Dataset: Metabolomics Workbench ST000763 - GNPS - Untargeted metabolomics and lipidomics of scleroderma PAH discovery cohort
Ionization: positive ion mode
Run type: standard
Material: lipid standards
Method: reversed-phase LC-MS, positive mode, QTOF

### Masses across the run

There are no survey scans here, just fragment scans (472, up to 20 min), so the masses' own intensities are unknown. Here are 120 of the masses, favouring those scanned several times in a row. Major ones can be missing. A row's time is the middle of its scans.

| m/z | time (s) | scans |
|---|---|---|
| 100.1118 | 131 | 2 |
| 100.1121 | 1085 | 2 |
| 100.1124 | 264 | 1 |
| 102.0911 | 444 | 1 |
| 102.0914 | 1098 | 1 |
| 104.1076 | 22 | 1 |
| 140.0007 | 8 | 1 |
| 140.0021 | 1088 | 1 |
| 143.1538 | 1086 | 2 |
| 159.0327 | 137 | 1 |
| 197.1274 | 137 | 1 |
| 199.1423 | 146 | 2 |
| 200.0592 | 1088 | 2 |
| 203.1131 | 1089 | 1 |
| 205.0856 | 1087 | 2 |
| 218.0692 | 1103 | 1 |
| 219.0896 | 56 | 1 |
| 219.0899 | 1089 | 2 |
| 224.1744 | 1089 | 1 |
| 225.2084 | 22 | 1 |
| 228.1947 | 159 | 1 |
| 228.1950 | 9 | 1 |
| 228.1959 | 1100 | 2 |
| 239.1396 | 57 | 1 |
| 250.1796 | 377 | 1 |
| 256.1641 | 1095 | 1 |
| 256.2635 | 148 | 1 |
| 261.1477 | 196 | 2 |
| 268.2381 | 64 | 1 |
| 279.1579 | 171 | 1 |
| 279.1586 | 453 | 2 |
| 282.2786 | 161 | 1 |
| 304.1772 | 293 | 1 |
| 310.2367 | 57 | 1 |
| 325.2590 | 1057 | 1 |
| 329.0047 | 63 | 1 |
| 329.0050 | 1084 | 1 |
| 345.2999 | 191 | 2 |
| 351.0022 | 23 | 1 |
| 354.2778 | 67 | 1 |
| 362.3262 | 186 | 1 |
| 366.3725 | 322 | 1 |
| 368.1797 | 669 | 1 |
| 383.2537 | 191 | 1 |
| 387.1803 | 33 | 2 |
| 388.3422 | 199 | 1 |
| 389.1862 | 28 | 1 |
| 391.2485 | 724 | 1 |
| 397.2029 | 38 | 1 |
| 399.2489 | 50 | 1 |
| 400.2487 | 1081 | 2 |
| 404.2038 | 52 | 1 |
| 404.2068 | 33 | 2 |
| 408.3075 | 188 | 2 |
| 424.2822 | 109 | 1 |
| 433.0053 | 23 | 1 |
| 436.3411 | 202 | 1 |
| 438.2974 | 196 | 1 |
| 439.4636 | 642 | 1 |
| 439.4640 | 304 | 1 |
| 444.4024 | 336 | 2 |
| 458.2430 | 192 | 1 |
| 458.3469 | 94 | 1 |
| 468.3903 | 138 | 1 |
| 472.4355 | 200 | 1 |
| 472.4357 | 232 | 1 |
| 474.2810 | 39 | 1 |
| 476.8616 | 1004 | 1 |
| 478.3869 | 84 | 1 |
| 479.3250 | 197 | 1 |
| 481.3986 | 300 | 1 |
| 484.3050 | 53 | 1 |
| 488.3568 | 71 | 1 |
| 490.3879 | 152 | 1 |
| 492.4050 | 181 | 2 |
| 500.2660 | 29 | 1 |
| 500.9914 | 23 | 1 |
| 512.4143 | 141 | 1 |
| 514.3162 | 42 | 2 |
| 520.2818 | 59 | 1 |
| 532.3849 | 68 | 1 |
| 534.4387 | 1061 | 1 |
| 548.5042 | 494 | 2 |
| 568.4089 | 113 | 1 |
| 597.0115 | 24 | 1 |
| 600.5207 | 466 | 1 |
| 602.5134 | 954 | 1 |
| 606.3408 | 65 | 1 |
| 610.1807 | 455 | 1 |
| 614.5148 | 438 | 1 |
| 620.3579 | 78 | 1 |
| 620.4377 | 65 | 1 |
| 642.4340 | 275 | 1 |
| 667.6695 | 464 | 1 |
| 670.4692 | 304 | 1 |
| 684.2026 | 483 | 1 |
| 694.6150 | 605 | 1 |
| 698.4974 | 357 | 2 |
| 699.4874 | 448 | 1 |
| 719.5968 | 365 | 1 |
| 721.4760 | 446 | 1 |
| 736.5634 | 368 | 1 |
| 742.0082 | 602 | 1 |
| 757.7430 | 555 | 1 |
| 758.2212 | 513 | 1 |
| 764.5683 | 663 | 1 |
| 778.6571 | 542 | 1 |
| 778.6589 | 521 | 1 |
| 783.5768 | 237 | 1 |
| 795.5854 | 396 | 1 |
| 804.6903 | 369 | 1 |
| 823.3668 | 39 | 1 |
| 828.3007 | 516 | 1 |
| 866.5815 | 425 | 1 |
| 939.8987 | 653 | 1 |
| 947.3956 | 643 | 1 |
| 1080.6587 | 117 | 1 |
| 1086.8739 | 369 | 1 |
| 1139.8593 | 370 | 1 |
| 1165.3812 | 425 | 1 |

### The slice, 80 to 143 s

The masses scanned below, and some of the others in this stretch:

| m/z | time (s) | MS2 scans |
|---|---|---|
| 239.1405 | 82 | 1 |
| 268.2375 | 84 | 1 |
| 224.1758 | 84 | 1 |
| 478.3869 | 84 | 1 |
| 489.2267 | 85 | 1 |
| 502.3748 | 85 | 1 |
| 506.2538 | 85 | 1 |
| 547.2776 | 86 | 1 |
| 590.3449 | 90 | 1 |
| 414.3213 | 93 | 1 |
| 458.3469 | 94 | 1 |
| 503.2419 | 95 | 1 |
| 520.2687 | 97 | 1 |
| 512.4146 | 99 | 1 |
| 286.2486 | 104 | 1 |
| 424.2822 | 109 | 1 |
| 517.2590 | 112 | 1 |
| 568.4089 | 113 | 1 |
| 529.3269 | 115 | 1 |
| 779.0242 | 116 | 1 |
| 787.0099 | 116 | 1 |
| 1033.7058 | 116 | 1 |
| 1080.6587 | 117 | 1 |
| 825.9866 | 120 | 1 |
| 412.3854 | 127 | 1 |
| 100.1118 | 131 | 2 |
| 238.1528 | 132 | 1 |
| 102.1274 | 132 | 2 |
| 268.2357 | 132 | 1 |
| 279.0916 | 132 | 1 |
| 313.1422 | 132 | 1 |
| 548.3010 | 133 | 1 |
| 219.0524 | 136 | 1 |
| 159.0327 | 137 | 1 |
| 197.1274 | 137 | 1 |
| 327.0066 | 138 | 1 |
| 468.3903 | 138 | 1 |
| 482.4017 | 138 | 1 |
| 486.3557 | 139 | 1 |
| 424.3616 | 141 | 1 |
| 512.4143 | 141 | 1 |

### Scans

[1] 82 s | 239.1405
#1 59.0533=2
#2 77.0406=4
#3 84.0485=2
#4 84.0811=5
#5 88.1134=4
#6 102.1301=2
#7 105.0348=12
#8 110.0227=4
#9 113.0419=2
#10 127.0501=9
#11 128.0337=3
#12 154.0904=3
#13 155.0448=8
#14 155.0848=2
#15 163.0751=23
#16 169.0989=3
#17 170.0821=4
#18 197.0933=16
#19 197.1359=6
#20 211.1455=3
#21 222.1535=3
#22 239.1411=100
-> Tentative composition C12H19N2O3+. This scan alone may not settle the call.
Peak assignments:
  239.1411: C12H19N2O3+ (precursor)
  211.1455: C11H19N2O2+ (CO lost)
  197.0933: C9H13N2O3+ (C3H6 lost)
  170.0821: C8H12NO3+ (C4H7N lost)
  163.0751: C10H11O2+ (C2H8N2O lost)
  155.0448: C6H7N2O3+ (C6H12 lost)
  128.0337: C5H6NO3+
  127.0501: C5H7N2O2+
  110.0227: C5H4NO2+
  105.0348: C7H5O+
  84.0811: C5H10N+

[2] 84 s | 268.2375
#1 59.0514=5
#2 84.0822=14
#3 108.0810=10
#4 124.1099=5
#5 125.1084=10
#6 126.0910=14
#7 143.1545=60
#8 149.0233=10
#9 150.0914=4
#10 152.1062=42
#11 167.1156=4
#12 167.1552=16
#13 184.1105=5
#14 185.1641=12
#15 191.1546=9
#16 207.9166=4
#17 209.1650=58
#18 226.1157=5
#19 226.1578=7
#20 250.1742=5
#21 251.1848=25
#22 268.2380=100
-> Mass differences fit C3H9N to 209.1650. Small ions: 167.1552 C10H19N2+, 143.1545 C8H19N2+, 125.1084 C7H13N2+, 108.0810 C7H10N+. Candidate ion formulas, none certain: C15H30N3O+, score 0.38. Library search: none.

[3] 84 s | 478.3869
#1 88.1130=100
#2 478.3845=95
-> Small ions: 88.1130 C5H14N+. Candidate ion formulas, none certain: C29H52NO4+, score 0.30. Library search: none.

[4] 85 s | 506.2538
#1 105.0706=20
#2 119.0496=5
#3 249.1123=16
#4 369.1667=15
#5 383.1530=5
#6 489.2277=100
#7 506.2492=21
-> Tentative composition C30H36NO6+.
Peak assignments:
  506.2492: C30H36NO6+ (precursor)
  489.2277: C30H33O6+ (NH3 lost)
  249.1123: C14H17O4+
  119.0496: C8H7O+
  105.0706: C8H9+

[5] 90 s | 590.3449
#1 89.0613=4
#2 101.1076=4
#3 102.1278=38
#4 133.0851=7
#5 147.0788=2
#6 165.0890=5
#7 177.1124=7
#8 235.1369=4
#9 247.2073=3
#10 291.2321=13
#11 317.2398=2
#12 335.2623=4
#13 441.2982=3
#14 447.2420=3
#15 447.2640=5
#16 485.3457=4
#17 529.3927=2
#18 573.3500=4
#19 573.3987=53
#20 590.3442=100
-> Small ions: 102.1278 C6H16N+, 101.1076 C5H13N2+. No confident formula. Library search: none.

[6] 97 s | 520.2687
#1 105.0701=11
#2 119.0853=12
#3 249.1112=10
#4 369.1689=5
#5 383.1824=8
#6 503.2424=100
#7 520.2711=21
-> Tentative composition C31H38NO6+.
Peak assignments:
  520.2711: C31H38NO6+ (precursor)
  503.2424: C31H35O6+ (NH3 lost)
  369.1689: C22H25O5+
  249.1112: C14H17O4+
  119.0853: C9H11+
  105.0701: C8H9+

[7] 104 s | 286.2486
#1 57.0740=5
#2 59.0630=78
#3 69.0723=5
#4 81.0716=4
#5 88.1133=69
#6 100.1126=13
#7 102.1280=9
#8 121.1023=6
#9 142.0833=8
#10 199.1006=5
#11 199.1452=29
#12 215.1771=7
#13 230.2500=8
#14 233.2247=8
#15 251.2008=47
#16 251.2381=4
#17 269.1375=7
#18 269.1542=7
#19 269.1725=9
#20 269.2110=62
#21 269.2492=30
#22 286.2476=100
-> Small ions: 102.1280 C6H16N+, 100.1126 C6H14N+, 88.1133 C5H14N+. No confident formula. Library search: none.

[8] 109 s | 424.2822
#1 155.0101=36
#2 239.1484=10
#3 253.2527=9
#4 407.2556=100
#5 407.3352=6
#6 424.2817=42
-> Mass differences fit NH3 to 407.2556. Candidate ion formulas, none certain: C20H43NO6P+, score 0.54; C25H39NNaO3+, score 0.20. Under C20H43NO6P+: peaks explained: 407.2556 C20H40O6P+, 253.2527 C17H33O+, 155.0101 C3H8O5P+. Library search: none.

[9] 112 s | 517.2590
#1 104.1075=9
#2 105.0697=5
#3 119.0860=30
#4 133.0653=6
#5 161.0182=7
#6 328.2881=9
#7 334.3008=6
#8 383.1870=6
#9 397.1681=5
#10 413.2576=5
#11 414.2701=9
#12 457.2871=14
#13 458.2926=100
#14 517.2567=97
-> Small ions: 119.0860 C9H11+, 104.1075 C5H14NO+. No confident formula. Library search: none.

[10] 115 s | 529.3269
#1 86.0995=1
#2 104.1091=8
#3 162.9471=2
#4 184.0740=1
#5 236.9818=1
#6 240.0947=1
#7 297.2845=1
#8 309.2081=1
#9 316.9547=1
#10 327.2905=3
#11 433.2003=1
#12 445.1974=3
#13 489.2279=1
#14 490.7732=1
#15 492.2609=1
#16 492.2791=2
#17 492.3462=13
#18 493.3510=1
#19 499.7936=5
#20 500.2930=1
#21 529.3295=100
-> Tentative composition C26H51NaO7P+. This ion alone may not settle the call.

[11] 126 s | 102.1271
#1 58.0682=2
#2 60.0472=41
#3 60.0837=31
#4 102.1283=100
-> Tentative composition C6H16N+.

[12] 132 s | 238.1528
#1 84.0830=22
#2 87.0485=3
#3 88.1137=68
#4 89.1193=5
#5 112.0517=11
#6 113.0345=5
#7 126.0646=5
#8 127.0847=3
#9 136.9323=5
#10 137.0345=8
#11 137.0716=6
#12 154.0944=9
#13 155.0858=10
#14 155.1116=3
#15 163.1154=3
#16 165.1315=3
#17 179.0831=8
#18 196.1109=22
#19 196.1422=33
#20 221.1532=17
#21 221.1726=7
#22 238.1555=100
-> Mass differences fit C2H2O to 196.1422. No confident formula. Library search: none.

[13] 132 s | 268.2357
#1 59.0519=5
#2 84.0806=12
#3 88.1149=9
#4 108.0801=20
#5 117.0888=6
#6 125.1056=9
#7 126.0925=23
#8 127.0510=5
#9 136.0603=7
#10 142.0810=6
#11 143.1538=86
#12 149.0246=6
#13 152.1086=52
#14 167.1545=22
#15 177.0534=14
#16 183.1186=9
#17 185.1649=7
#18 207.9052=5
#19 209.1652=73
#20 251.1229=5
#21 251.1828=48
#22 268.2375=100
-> Small ions: 143.1538 C8H19N2+. No confident formula. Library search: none.

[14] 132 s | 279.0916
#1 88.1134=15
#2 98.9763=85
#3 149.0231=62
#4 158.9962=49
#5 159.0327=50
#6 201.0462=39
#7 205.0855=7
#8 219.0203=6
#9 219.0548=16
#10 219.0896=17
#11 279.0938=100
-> Reads as metal adduct ion.

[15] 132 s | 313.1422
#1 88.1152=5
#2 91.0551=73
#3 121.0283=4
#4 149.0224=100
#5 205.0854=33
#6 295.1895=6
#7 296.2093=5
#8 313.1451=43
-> Likely Benzyl butyl phthalate, CCCCOC(=O)c1ccccc1C(=O)OCc1ccccc1 or a close isomer (C19H20O4, [M+H]+). Likely class: Benzene and substituted derivatives.
Possible structures for C19H20O4 [M+H]+ (probability):
  Benzyl butyl phthalate, CCCCOC(=O)c1ccccc1C(=O)OCc1ccccc1 45%
  not listed 55%
Peak assignments:
  313.1451: C19H21O4+ (precursor)
  205.0854: C12H13O3+
  149.0224: C8H5O3+
  121.0283: C7H5O2+
  91.0551: C7H7+

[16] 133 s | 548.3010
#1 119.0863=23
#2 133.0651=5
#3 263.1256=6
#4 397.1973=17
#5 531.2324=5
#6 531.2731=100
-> Likely formula C33H38O6 ([M+NH4]+, ion C33H42NO6+).
Peak assignments:
  531.2731: C33H39O6+ (NH3 lost)
  133.0651: C9H9O+
  119.0863: C9H11+

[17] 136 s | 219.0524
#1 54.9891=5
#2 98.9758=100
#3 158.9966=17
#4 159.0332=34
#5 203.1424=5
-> Reads as metal adduct ion.

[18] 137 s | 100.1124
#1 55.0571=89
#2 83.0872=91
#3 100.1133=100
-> Ion formula C6H14N+; adduct and structure open.

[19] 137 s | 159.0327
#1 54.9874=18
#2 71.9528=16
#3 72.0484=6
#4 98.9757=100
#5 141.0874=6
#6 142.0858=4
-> Reads as inorganic or metal-containing ion.

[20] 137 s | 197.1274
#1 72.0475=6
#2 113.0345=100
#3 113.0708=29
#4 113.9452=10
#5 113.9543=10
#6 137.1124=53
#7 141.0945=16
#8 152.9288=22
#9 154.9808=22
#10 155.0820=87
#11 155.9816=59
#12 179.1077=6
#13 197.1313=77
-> Tentative composition C10H17N2O2+. This scan alone may not settle the call.
Peak assignments:
  155.0820: C7H11N2O2+ (C3H6 lost)
  113.0708: C5H9N2O+ (C5H8O lost)
  113.0345: C4H5N2O2+ (C6H12 lost)

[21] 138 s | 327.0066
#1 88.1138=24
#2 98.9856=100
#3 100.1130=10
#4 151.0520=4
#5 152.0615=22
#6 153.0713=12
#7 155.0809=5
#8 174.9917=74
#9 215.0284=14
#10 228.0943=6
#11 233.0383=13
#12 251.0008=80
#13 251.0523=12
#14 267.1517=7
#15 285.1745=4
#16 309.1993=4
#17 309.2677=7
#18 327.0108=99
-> Likely formula C9H18Cl3O4P ([M+H]+, ion C9H19Cl3O4P+).

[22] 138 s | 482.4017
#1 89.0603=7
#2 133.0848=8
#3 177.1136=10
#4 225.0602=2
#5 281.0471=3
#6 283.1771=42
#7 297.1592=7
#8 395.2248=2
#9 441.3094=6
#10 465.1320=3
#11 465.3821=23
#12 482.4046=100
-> Tentative composition C25H56NO7+. This scan alone may not settle the call.
Possible structures for C25H52O7 [M+NH4]+ (probability):
  CCCCCCCCCCCCCOCCOCCOCCOCCOCCOCCO 15%
  CCCCCCCCCCCC(C)OCCOCCOCCOCCOCCOCCO (in silico) 3%
  not listed 82%
Peak assignments:
  482.4046: C25H56NO7+ (precursor)
  465.3821: C25H53O7+ (NH3 lost)
  283.1771: C12H27O7+

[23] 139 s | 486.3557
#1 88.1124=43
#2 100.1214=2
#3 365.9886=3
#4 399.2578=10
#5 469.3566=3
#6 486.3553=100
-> Small ions: 88.1124 C5H14N+. Candidate ion formulas, none certain: C30H48NO4+, score 0.09. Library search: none.

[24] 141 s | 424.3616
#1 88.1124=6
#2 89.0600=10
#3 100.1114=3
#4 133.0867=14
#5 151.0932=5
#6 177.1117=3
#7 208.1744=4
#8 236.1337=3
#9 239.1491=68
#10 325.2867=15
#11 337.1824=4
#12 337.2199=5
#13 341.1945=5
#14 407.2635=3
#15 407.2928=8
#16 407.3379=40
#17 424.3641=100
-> [M+NH4]+ of C22H46O6; a weak lead is Laureth-5, CCCCCCCCCCCCOCCOCCOCCOCCOCCO or something close to it. This scan alone may not settle the call.
Peak assignments:
  424.3641: C22H50NO6+ (precursor)
  407.3379: C22H47O6+ (NH3 lost)
  239.1491: C10H23O6+

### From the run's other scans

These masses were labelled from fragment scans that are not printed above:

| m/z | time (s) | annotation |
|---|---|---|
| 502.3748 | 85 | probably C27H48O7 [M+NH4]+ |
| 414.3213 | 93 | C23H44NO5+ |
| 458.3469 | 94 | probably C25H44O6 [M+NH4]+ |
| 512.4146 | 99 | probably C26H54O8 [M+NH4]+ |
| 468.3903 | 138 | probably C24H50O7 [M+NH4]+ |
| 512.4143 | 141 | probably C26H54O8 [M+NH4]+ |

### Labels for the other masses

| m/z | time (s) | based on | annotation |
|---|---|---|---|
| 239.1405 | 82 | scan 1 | tentatively C12H19N2O3+ |
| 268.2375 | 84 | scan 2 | unlabelled |
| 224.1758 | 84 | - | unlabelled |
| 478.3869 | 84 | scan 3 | unlabelled |
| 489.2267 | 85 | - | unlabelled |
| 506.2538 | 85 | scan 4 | tentatively C30H36NO6+ |
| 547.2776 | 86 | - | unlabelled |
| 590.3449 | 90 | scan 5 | unlabelled |
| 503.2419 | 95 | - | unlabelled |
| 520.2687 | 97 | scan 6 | tentatively C31H38NO6+ |
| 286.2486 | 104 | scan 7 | unlabelled |
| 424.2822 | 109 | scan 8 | unlabelled |
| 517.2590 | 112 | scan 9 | unlabelled |
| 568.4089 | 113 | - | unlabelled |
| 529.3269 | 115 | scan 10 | tentatively C26H51NaO7P+ |
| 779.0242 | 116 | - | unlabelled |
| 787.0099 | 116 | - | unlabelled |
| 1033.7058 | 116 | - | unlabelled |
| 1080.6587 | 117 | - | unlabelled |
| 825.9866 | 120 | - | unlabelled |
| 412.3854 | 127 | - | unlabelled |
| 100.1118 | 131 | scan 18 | probably C6H14N+ |
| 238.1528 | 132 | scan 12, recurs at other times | unlabelled (perhaps background, or a peak's tail) |
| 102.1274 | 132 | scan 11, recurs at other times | tentatively C6H16N+ (perhaps background, or a peak's tail) |
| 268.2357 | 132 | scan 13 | unlabelled |
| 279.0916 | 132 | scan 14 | probably a metal adduct ion |
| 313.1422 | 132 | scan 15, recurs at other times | likely Benzyl butyl phthalate or an isomer, C19H20O4 [M+H]+, usually a lab contaminant (perhaps background, or a peak's tail) |
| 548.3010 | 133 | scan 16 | probably C33H38O6 [M+NH4]+ |
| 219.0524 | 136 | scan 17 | probably a metal adduct ion |
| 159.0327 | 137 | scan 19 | probably an inorganic or metal-containing ion |
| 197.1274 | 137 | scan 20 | tentatively C10H17N2O2+ |
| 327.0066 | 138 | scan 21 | probably C9H18Cl3O4P [M+H]+ |
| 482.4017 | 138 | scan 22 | tentatively C25H56NO7+ |
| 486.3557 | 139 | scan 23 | unlabelled |
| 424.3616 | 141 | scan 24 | tentatively Laureth-5 or an isomer, C22H46O6 [M+NH4]+, usually a lab contaminant |